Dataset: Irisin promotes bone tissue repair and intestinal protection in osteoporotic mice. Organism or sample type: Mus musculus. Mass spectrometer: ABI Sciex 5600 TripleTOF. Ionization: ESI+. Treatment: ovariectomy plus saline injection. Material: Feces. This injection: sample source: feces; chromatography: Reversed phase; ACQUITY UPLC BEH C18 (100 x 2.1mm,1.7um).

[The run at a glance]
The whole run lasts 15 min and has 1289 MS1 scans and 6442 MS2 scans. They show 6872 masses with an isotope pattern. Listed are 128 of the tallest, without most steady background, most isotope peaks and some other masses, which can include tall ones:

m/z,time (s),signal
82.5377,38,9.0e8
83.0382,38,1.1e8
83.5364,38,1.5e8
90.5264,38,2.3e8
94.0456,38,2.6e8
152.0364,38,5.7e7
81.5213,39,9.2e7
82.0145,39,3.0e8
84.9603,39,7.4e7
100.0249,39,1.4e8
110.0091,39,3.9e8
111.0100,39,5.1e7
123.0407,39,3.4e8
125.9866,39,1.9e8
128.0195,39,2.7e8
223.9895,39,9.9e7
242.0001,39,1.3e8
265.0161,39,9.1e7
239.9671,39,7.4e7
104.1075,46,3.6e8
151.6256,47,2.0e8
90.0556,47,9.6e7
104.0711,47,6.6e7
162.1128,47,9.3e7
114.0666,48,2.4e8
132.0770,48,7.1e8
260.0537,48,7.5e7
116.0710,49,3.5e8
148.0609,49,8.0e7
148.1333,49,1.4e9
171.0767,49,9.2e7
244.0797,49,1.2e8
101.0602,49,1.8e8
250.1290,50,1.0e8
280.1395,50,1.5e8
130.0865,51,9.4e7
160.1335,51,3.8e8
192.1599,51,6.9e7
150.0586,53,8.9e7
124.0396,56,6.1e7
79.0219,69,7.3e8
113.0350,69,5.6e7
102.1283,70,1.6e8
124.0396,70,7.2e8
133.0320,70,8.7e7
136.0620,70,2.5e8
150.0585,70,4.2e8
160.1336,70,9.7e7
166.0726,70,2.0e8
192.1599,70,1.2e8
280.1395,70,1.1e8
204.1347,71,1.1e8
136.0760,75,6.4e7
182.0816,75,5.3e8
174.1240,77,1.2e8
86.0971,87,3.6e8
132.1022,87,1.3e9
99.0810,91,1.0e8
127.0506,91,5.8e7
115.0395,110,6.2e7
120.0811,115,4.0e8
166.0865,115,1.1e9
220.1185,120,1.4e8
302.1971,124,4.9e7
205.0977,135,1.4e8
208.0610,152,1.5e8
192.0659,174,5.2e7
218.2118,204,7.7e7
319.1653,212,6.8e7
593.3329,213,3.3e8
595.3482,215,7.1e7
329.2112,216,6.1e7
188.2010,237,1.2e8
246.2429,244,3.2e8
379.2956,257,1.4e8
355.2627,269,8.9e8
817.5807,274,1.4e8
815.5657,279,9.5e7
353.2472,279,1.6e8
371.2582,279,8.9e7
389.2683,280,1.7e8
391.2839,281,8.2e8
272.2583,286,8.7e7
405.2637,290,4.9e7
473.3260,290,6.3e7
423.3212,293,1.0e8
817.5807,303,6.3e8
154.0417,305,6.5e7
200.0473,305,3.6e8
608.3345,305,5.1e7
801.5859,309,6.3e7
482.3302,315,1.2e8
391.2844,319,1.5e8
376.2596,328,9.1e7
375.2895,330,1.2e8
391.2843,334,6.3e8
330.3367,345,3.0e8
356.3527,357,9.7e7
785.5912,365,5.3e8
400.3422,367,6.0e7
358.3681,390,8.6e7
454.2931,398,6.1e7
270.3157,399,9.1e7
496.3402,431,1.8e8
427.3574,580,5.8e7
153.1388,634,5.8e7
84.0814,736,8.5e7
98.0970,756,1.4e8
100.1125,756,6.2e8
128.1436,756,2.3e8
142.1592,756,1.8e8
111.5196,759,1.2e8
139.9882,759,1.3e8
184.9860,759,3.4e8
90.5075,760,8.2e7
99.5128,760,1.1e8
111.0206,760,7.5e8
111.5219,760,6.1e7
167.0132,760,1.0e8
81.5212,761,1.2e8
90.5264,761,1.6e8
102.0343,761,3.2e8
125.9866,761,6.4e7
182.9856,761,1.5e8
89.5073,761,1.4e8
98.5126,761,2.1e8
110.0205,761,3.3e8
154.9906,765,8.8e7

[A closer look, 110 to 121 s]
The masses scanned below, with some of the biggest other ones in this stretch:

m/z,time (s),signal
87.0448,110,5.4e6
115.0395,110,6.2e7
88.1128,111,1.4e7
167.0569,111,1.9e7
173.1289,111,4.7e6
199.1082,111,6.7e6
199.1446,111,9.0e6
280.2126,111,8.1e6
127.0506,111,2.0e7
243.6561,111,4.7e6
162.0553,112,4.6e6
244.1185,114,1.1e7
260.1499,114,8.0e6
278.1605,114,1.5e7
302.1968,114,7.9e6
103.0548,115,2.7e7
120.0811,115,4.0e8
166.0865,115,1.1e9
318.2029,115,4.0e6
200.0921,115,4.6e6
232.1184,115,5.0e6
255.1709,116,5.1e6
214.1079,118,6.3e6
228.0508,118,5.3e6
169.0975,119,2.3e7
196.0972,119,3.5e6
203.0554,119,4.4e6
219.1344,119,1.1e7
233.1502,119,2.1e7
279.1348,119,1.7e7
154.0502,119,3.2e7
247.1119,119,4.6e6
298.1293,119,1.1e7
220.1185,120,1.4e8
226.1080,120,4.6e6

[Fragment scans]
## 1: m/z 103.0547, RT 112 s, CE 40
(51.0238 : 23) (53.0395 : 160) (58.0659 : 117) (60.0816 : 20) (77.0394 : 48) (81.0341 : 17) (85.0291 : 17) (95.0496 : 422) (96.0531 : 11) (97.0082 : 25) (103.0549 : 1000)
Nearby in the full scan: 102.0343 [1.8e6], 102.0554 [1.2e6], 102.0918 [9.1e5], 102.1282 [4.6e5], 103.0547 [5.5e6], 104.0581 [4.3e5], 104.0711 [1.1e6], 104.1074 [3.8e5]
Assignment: Ion formula C8H7+; adduct and structure open. Possibly formed in the source.

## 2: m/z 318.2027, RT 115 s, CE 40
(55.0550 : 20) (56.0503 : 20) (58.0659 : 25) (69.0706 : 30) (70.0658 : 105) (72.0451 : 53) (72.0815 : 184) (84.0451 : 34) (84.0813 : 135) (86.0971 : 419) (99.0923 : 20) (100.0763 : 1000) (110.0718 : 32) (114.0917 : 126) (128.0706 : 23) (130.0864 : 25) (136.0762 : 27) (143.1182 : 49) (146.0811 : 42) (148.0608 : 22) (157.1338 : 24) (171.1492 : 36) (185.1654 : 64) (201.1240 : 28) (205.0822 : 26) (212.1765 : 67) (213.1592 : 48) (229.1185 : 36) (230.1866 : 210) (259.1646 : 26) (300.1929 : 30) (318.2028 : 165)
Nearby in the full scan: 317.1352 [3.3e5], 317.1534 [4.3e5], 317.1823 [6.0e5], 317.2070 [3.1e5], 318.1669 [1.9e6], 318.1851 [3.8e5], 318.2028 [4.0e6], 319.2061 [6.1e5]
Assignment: Ion formula C14H28N3O5+; adduct and structure open.
Assigned peaks: m/z 70.0658 C4H8N+; m/z 72.0451 C3H6NO+; m/z 72.0815 C4H10N+; m/z 84.0813 C5H10N+; m/z 86.0971 C5H12N+; m/z 100.0763 C5H10NO+; m/z 114.0917 C6H12NO+; m/z 143.1182 C7H15N2O+; m/z 146.0811 C6H12NO3+; m/z 185.1654 C10H21N2O+; m/z 212.1765 C11H22N3O+; m/z 230.1866 C11H24N3O2+; m/z 318.2028 precursor

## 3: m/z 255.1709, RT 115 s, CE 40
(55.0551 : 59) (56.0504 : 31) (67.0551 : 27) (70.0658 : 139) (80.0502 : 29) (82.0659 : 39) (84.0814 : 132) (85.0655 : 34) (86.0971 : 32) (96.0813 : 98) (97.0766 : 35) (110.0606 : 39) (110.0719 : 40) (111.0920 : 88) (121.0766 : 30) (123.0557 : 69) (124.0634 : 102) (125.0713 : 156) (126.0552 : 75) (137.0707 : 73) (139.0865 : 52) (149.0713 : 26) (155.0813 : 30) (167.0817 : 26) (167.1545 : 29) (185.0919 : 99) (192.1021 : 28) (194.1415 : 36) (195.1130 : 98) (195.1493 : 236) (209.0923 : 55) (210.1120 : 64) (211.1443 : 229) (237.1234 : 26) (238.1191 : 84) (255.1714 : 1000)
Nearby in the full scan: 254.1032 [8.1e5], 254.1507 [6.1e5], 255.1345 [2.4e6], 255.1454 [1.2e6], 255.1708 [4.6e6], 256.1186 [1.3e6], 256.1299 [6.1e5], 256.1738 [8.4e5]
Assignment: Tentative composition C13H23N2O3+. This ion alone may not settle the call.
Assigned peaks: m/z 55.0551 C4H7+; m/z 56.0504 C3H6N+; m/z 67.0551 C5H7+; m/z 70.0658 C4H8N+; m/z 80.0502 C5H6N+; m/z 82.0659 C5H8N+; m/z 84.0814 C5H10N+; m/z 85.0655 C5H9O+; m/z 86.0971 C5H12N+; m/z 96.0813 C6H10N+; m/z 97.0766 C5H9N2+; m/z 110.0606 C6H8NO+; m/z 111.0920 C6H11N2+; m/z 121.0766 C7H9N2+; m/z 123.0557 C6H7N2O+; m/z 124.0634 C6H8N2O+•; m/z 125.0713 C6H9N2O+; m/z 126.0552 C6H8NO2+; m/z 137.0707 C7H9N2O+; m/z 139.0865 C7H11N2O+; m/z 155.0813 C7H11N2O2+; m/z 167.0817 C8H11N2O2+; m/z 167.1545 C10H19N2+; m/z 185.0919 C8H13N2O3+; m/z 192.1021 C11H14NO2+; m/z 194.1415 C11H18N2O+•; m/z 195.1130 C10H15N2O2+; m/z 195.1493 C11H19N2O+; m/z 211.1443 C11H19N2O2+; m/z 255.1714 precursor

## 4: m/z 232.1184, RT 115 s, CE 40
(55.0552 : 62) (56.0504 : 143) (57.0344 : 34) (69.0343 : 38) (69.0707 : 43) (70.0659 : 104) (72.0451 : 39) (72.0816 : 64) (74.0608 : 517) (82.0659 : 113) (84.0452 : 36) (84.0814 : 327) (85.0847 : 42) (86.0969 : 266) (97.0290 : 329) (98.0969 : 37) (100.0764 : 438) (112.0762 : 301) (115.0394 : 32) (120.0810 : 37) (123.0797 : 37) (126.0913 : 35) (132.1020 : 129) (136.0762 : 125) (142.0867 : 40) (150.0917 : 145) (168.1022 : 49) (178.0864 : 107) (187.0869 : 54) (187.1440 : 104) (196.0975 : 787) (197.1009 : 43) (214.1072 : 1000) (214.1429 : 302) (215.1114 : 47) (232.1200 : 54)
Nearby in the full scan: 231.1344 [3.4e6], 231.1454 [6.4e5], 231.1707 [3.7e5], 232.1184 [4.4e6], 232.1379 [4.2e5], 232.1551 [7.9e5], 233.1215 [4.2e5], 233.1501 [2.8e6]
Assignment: Tentative composition C10H18NO5+.
Assigned peaks: m/z 55.0552 C4H7+; m/z 56.0504 C3H6N+; m/z 69.0707 C5H9+; m/z 70.0659 C4H8N+; m/z 72.0816 C4H10N+; m/z 74.0608 C3H8NO+; m/z 82.0659 C5H8N+; m/z 84.0814 C5H10N+; m/z 86.0969 C5H12N+; m/z 97.0290 C5H5O2+; m/z 100.0764 C5H10NO+; m/z 112.0762 C6H10NO+; m/z 132.1020 C6H14NO2+; m/z 136.0762 C8H10NO+; m/z 142.0867 C7H12NO2+; m/z 150.0917 C9H12NO+; m/z 168.1022 C9H14NO2+; m/z 178.0864 C10H12NO2+; m/z 196.0975 C10H14NO3+; m/z 214.1072 C10H16NO4+; m/z 232.1200 precursor

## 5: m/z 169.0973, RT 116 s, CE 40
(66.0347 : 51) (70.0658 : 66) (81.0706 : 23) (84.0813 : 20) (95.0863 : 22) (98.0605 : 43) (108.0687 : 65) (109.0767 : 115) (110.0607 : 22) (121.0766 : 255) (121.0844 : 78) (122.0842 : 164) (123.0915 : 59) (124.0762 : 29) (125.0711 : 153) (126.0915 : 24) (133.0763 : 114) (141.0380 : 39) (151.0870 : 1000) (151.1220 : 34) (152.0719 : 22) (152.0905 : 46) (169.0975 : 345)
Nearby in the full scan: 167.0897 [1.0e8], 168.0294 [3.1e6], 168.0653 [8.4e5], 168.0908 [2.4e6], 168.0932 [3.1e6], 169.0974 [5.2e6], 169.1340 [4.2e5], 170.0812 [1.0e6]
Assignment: Likely formula C8H12N2O2 ([M+H]+, ion C8H13N2O2+).
Structure candidates for C8H12N2O2 [M+H]+, most likely first: 2-[5-(2-hydroxyethyl)pyrazin-2-yl]ethanol, OCCc1cnc(CCO)cn1 0.05; Cc1cncc(CC(O)CO)n1 (in silico) 0.04; Cc1cnc(CC(O)CO)cn1 (in silico) 0.04; something else 0.87
Assigned peaks: m/z 66.0347 C4H4N+; m/z 70.0658 C4H8N+; m/z 98.0605 C5H8NO+; m/z 109.0767 C6H9N2+; m/z 121.0766 C7H9N2+; m/z 122.0842 C7H10N2+•; m/z 123.0915 C7H11N2+; m/z 125.0711 C6H9N2O+; m/z 133.0763 C8H9N2+; m/z 151.0870 C8H11N2O+; m/z 169.0975 precursor

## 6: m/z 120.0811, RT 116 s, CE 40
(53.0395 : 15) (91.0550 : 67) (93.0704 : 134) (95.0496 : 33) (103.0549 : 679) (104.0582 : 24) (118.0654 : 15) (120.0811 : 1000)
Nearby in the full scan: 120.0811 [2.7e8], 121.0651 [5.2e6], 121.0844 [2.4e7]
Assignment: Ion formula C8H10N+; adduct and structure open. Possibly formed in the source.
Assigned peaks: m/z 91.0550 C7H7+; m/z 93.0704 C7H9+; m/z 103.0549 C8H7+; m/z 120.0811 precursor

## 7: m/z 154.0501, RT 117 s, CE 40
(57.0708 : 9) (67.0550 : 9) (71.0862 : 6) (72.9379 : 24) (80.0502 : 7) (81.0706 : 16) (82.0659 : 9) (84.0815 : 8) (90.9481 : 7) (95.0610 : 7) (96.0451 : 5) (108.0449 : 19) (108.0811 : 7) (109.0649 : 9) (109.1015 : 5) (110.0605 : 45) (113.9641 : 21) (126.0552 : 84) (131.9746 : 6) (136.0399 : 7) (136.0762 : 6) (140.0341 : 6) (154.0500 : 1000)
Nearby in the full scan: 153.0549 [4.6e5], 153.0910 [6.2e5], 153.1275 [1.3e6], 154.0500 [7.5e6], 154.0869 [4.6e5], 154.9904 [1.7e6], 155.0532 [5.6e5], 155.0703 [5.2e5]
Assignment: Ion formula C7H8NO3+; adduct and structure open.
Assigned peaks: m/z 67.0550 C5H7+; m/z 80.0502 C5H6N+; m/z 82.0659 C5H8N+; m/z 96.0451 C5H6NO+; m/z 108.0449 C6H6NO+; m/z 110.0605 C6H8NO+; m/z 126.0552 C6H8NO2+; m/z 136.0399 C7H6NO2+; m/z 140.0341 C6H6NO3+; m/z 154.0500 precursor

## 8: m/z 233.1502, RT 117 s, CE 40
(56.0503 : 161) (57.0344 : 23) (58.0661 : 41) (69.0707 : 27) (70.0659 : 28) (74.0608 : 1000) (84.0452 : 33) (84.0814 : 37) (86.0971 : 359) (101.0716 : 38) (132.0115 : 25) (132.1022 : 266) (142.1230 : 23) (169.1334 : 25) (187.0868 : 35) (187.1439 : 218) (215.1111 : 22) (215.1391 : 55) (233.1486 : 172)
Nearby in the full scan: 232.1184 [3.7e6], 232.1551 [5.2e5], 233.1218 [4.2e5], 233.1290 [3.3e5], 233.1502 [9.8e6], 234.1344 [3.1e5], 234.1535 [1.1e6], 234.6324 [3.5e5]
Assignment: Likely formula C10H20N2O4 ([M+H]+, ion C10H21N2O4+).
Assigned peaks: m/z 56.0503 C3H6N+; m/z 58.0661 C3H8N+; m/z 74.0608 C3H8NO+; m/z 86.0971 C5H12N+; m/z 132.1022 C6H14NO2+; m/z 187.1439 C9H19N2O2+; m/z 215.1391 C10H19N2O3+; m/z 233.1486 precursor

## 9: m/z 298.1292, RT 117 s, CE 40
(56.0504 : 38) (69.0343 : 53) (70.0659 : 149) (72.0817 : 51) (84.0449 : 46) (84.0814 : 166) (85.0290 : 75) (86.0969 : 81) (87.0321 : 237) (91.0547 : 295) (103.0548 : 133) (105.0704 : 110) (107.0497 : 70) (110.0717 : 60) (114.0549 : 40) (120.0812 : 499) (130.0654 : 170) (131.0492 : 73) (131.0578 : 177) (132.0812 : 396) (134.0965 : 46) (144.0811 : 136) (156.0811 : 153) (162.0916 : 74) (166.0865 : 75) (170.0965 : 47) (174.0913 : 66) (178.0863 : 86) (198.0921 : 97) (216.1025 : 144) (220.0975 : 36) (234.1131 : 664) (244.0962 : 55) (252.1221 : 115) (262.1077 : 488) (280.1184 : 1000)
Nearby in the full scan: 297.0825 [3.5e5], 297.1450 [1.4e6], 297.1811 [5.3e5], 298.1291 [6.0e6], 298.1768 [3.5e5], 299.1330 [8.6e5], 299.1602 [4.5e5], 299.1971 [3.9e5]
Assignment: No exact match. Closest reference: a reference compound, O=CC(NC(Cc1ccccc1)C(=O)O)C(O)C(O)C(O)CO ([M+H]+ 328.1391), shifted by -30.0106 (-CH2O). (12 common, 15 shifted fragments) Formula C14H19NO6, [M+H]+. The scaffold is a hypothesis.
Assigned peaks: m/z 69.0343 C4H5O+; m/z 85.0290 C4H5O2+; m/z 91.0547 C7H7+; m/z 103.0548 C8H7+; m/z 105.0704 C8H9+; m/z 107.0497 C7H7O+; m/z 114.0549 C5H8NO2+; m/z 120.0812 C8H10N+; m/z 130.0654 C9H8N+; m/z 131.0492 C9H7O+; m/z 132.0812 C9H10N+; m/z 144.0811 C10H10N+; m/z 156.0811 C11H10N+; m/z 162.0916 C10H12NO+; m/z 166.0865 C9H12NO2+; m/z 170.0965 C12H12N+; m/z 174.0913 C11H12NO+; m/z 178.0863 C10H12NO2+; m/z 198.0921 C13H12NO+; m/z 216.1025 C13H14NO2+; m/z 220.0975 C12H14NO3+; m/z 234.1131 C13H16NO3+; m/z 262.1077 C14H16NO4+; m/z 280.1184 C14H18NO5+

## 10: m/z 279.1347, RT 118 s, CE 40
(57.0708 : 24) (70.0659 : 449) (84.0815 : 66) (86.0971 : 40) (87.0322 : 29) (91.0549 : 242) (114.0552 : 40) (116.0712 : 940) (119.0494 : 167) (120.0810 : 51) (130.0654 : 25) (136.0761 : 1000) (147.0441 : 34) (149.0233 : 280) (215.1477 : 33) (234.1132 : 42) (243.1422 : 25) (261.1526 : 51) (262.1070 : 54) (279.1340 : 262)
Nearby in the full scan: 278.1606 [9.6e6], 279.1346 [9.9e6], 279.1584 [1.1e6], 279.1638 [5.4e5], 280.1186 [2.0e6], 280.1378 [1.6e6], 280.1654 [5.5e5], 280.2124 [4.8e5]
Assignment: [M+H]+, C14H18N2O4, NC(Cc1ccc(O)cc1)C(=O)N1CCCC1C(=O)O, tyrosyl-proline [level 2].
Assigned peaks: m/z 70.0659 C4H8N+ pyrrolinium (proline/pyrrolidine immonium); m/z 84.0815 C5H10N+; m/z 86.0971 C5H12N+; m/z 91.0549 C7H7+ benzyl/tropylium; m/z 114.0552 C5H8NO2+ (piece *N1CCCC1C(=O)O); m/z 116.0712 C5H10NO2+ (piece *N1CCCC1C(=O)O); m/z 119.0494 C8H7O+; m/z 120.0810 C8H10N+ phenylalanine immonium; m/z 136.0761 C8H10NO+ tyrosine immonium; m/z 147.0441 C9H7O2+; m/z 149.0233 C8H5O3+; m/z 234.1132 C13H16NO3+; m/z 279.1340 precursor

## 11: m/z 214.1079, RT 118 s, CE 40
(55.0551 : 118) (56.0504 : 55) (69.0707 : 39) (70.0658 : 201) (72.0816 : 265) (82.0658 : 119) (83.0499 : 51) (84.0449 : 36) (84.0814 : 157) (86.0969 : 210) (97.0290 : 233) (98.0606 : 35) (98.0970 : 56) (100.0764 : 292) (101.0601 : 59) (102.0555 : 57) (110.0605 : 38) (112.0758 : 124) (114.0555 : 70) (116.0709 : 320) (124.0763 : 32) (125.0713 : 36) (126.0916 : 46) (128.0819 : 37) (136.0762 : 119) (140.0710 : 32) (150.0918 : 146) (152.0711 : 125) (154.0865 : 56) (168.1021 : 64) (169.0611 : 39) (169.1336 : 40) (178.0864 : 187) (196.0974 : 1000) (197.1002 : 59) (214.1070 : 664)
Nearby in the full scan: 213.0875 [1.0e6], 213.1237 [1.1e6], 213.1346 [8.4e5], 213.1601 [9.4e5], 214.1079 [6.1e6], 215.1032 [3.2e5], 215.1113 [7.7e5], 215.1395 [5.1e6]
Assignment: Ion formula C10H16NO4+; adduct and structure open.
Assigned peaks: m/z 55.0551 C4H7+; m/z 56.0504 C3H6N+; m/z 70.0658 C4H8N+; m/z 72.0816 C4H10N+; m/z 82.0658 C5H8N+; m/z 83.0499 C5H7O+; m/z 84.0814 C5H10N+; m/z 86.0969 C5H12N+; m/z 97.0290 C5H5O2+; m/z 98.0970 C6H12N+; m/z 100.0764 C5H10NO+; m/z 101.0601 C5H9O2+; m/z 102.0555 C4H8NO2+; m/z 112.0758 C6H10NO+; m/z 114.0555 C5H8NO2+; m/z 116.0709 C5H10NO2+; m/z 126.0916 C7H12NO+; m/z 136.0762 C8H10NO+; m/z 150.0918 C9H12NO+; m/z 152.0711 C8H10NO2+; m/z 154.0865 C8H12NO2+; m/z 168.1021 C9H14NO2+; m/z 178.0864 C10H12NO2+; m/z 196.0974 C10H14NO3+; m/z 214.1070 precursor

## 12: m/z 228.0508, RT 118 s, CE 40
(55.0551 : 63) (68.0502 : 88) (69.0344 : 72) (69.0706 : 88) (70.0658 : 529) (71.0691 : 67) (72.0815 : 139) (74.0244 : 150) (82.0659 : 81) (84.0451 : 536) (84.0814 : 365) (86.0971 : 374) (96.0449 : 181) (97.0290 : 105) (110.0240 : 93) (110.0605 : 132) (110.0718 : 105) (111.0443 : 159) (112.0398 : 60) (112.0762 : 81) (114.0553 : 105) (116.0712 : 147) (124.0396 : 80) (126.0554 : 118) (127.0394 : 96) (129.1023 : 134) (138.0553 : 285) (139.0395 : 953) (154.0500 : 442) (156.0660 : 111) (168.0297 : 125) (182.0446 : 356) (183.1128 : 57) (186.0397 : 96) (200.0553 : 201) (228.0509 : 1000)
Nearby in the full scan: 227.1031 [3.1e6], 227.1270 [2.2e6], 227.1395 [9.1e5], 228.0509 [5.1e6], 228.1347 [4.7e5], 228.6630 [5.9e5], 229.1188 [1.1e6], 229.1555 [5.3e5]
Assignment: Tentative composition C9H10NO6+.
Assigned peaks: m/z 55.0551 C4H7+; m/z 68.0502 C4H6N+; m/z 69.0344 C4H5O+; m/z 74.0244 C2H4NO2+; m/z 82.0659 C5H8N+; m/z 84.0451 C4H6NO+; m/z 96.0449 C5H6NO+; m/z 97.0290 C5H5O2+; m/z 110.0240 C5H4NO2+; m/z 110.0605 C6H8NO+; m/z 111.0443 C6H7O2+; m/z 112.0398 C5H6NO2+; m/z 112.0762 C6H10NO+; m/z 114.0553 C5H8NO2+; m/z 124.0396 C6H6NO2+; m/z 126.0554 C6H8NO2+; m/z 127.0394 C6H7O3+; m/z 138.0553 C7H8NO2+; m/z 139.0395 C7H7O3+; m/z 154.0500 C7H8NO3+; m/z 156.0660 C7H10NO3+; m/z 168.0297 C7H6NO4+; m/z 182.0446 C8H8NO4+; m/z 186.0397 C7H8NO5+; m/z 200.0553 C8H10NO5+; m/z 228.0509 precursor

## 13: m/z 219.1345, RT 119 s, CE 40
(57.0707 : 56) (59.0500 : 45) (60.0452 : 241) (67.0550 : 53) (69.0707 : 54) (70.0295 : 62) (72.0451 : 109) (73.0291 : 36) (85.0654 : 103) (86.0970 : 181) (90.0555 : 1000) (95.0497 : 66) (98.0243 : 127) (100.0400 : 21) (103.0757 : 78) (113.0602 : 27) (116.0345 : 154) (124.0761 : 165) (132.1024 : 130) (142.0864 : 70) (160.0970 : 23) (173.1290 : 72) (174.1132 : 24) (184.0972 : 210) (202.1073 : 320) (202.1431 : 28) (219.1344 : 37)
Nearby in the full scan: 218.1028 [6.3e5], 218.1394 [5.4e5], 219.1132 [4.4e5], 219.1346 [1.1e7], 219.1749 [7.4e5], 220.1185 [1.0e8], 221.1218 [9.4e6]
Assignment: Likely formula C9H18N2O4 ([M+H]+, ion C9H19N2O4+). Likely class: Carboxylic acids and derivatives.
Structure candidates for C9H18N2O4 [M+H]+, most likely first: Pantothenamide, CC(C)(CO)C(O)C(=O)NCCC(N)=O 0.47; CC(C)(CN)C(O)C(=O)NCCC(=O)O 0.04; something else 0.49
Assigned peaks: m/z 57.0707 C4H9+; m/z 59.0500 C3H7O+; m/z 60.0452 C2H6NO+; m/z 67.0550 C5H7+; m/z 69.0707 C5H9+; m/z 70.0295 C3H4NO+; m/z 72.0451 C3H6NO+; m/z 85.0654 C5H9O+; m/z 86.0970 C5H12N+; m/z 90.0555 C3H8NO2+; m/z 95.0497 C6H7O+; m/z 98.0243 C4H4NO2+; m/z 103.0757 C5H11O2+; m/z 116.0345 C4H6NO3+; m/z 124.0761 C7H10NO+; m/z 132.1024 C6H14NO2+; m/z 142.0864 C7H12NO2+; m/z 173.1290 C8H17N2O2+; m/z 184.0972 C9H14NO3+; m/z 202.1073 C9H16NO4+; m/z 219.1344 precursor

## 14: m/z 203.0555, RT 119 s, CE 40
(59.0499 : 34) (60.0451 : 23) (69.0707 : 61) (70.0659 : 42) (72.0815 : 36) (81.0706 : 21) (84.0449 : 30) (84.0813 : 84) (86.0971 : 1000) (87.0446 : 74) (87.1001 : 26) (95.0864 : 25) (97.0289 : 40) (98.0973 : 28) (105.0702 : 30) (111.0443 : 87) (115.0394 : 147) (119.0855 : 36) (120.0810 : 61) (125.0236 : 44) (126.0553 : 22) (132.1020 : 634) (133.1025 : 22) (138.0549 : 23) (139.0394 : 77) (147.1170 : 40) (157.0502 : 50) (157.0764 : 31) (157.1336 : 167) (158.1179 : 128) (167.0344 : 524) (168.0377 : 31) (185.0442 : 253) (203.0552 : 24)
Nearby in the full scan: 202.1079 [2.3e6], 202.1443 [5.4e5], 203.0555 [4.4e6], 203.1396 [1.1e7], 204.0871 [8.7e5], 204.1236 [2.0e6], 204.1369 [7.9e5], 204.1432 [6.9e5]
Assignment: Losses from the precursor: 2 H2O to 167.0344. Low-mass fragments fit 139.0394 C7H7O3+, 115.0394 C5H7O3+, 87.0446 C4H7O2+, 69.0707 C5H9+. The spectrum may be mixed.

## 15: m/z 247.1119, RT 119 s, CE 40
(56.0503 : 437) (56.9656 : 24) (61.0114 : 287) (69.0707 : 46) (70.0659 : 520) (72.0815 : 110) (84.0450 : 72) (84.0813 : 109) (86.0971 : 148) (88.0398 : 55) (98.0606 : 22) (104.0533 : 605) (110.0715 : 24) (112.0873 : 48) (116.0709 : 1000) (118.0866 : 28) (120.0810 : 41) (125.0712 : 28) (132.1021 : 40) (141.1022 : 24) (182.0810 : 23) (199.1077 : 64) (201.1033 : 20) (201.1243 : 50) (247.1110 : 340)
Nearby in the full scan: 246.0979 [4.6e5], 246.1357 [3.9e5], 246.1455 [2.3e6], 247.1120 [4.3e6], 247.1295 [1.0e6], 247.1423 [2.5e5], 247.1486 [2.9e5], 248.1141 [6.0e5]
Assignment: Likely Methionylproline, CSCCC(N)C(=O)N1CCCC1C(=O)O or a close isomer (C10H18N2O3S, [M+H]+).
Assigned peaks: m/z 56.0503 C3H6N+; m/z 61.0114 C2H5S+; m/z 69.0707 C5H9+; m/z 70.0659 C4H8N+; m/z 72.0815 C4H10N+; m/z 84.0450 C4H6NO+; m/z 84.0813 C5H10N+; m/z 86.0971 C5H12N+; m/z 88.0398 C3H6NO2+; m/z 104.0533 C4H10NS+; m/z 116.0709 C5H10NO2+; m/z 120.0810 C8H10N+; m/z 132.1021 C6H14NO2+; m/z 199.1077 C9H15N2O3+; m/z 201.1243 C9H17N2O3+; m/z 247.1110 precursor

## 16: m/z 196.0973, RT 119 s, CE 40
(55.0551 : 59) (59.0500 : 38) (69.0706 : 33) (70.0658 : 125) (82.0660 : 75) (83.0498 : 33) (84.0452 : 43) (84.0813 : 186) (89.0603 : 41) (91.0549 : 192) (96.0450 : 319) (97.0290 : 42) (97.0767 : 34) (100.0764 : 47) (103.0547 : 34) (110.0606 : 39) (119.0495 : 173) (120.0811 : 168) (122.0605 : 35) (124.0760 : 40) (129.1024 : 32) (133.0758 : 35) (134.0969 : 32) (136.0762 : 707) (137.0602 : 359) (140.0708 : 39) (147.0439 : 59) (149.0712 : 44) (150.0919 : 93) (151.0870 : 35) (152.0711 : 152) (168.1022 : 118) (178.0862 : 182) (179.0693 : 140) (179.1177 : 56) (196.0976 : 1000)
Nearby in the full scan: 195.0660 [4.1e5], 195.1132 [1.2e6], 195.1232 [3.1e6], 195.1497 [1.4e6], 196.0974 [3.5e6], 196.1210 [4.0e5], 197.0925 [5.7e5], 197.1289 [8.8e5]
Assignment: Tentative composition C10H14NO3+.
Assigned peaks: m/z 55.0551 C4H7+; m/z 59.0500 C3H7O+; m/z 69.0706 C5H9+; m/z 70.0658 C4H8N+; m/z 82.0660 C5H8N+; m/z 83.0498 C5H7O+; m/z 84.0452 C4H6NO+; m/z 84.0813 C5H10N+; m/z 89.0603 C4H9O2+; m/z 91.0549 C7H7+; m/z 96.0450 C5H6NO+; m/z 97.0290 C5H5O2+; m/z 100.0764 C5H10NO+; m/z 103.0547 C8H7+; m/z 110.0606 C6H8NO+; m/z 119.0495 C8H7O+; m/z 120.0811 C8H10N+; m/z 122.0605 C7H8NO+; m/z 124.0760 C7H10NO+; m/z 134.0969 C9H12N+; m/z 136.0762 C8H10NO+; m/z 137.0602 C8H9O2+; m/z 140.0708 C7H10NO2+; m/z 147.0439 C9H7O2+; m/z 150.0919 C9H12NO+; m/z 152.0711 C8H10NO2+; m/z 168.1022 C9H14NO2+; m/z 178.0862 C10H12NO2+; m/z 196.0976 precursor

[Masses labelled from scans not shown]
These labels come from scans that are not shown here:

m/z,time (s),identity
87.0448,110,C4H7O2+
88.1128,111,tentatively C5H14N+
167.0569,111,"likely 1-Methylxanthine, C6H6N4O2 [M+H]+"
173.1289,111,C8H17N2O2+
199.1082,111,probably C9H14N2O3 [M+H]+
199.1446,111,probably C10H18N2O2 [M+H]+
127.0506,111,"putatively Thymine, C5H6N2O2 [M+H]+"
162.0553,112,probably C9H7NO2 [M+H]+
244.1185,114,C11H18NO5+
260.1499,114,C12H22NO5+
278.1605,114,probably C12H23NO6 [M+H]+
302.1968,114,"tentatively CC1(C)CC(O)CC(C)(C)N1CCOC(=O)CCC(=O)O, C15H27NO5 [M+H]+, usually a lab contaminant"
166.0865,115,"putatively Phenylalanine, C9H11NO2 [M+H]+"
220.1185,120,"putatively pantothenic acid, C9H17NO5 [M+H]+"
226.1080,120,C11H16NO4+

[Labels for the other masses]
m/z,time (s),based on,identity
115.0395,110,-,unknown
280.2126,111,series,"probably a PEG-type polymer or detergent, one of a series with steps of C2H4O"
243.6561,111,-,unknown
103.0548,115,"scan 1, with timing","C8H7+, probably an in-source fragment of the molecule that gives 120.0811 (C8H10N+)"
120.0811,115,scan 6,C8H10N+
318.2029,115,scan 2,C14H28N3O5+
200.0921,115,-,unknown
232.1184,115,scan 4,tentatively C10H18NO5+
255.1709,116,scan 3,tentatively C13H23N2O3+
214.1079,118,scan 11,C10H16NO4+
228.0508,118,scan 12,tentatively C9H10NO6+
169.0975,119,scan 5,probably C8H12N2O2 [M+H]+
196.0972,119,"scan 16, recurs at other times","tentatively C10H14NO3+ (perhaps background, or a peak's tail)"
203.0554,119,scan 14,unknown
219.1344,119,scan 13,probably C9H18N2O4 [M+H]+
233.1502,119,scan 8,probably C10H20N2O4 [M+H]+
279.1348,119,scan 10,"putatively tyrosyl-proline, C14H18N2O4 [M+H]+"
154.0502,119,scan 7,C7H8NO3+
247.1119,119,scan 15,"likely Methionylproline or an isomer, C10H18N2O3S [M+H]+"
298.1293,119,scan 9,probably C14H19NO6 [M+H]+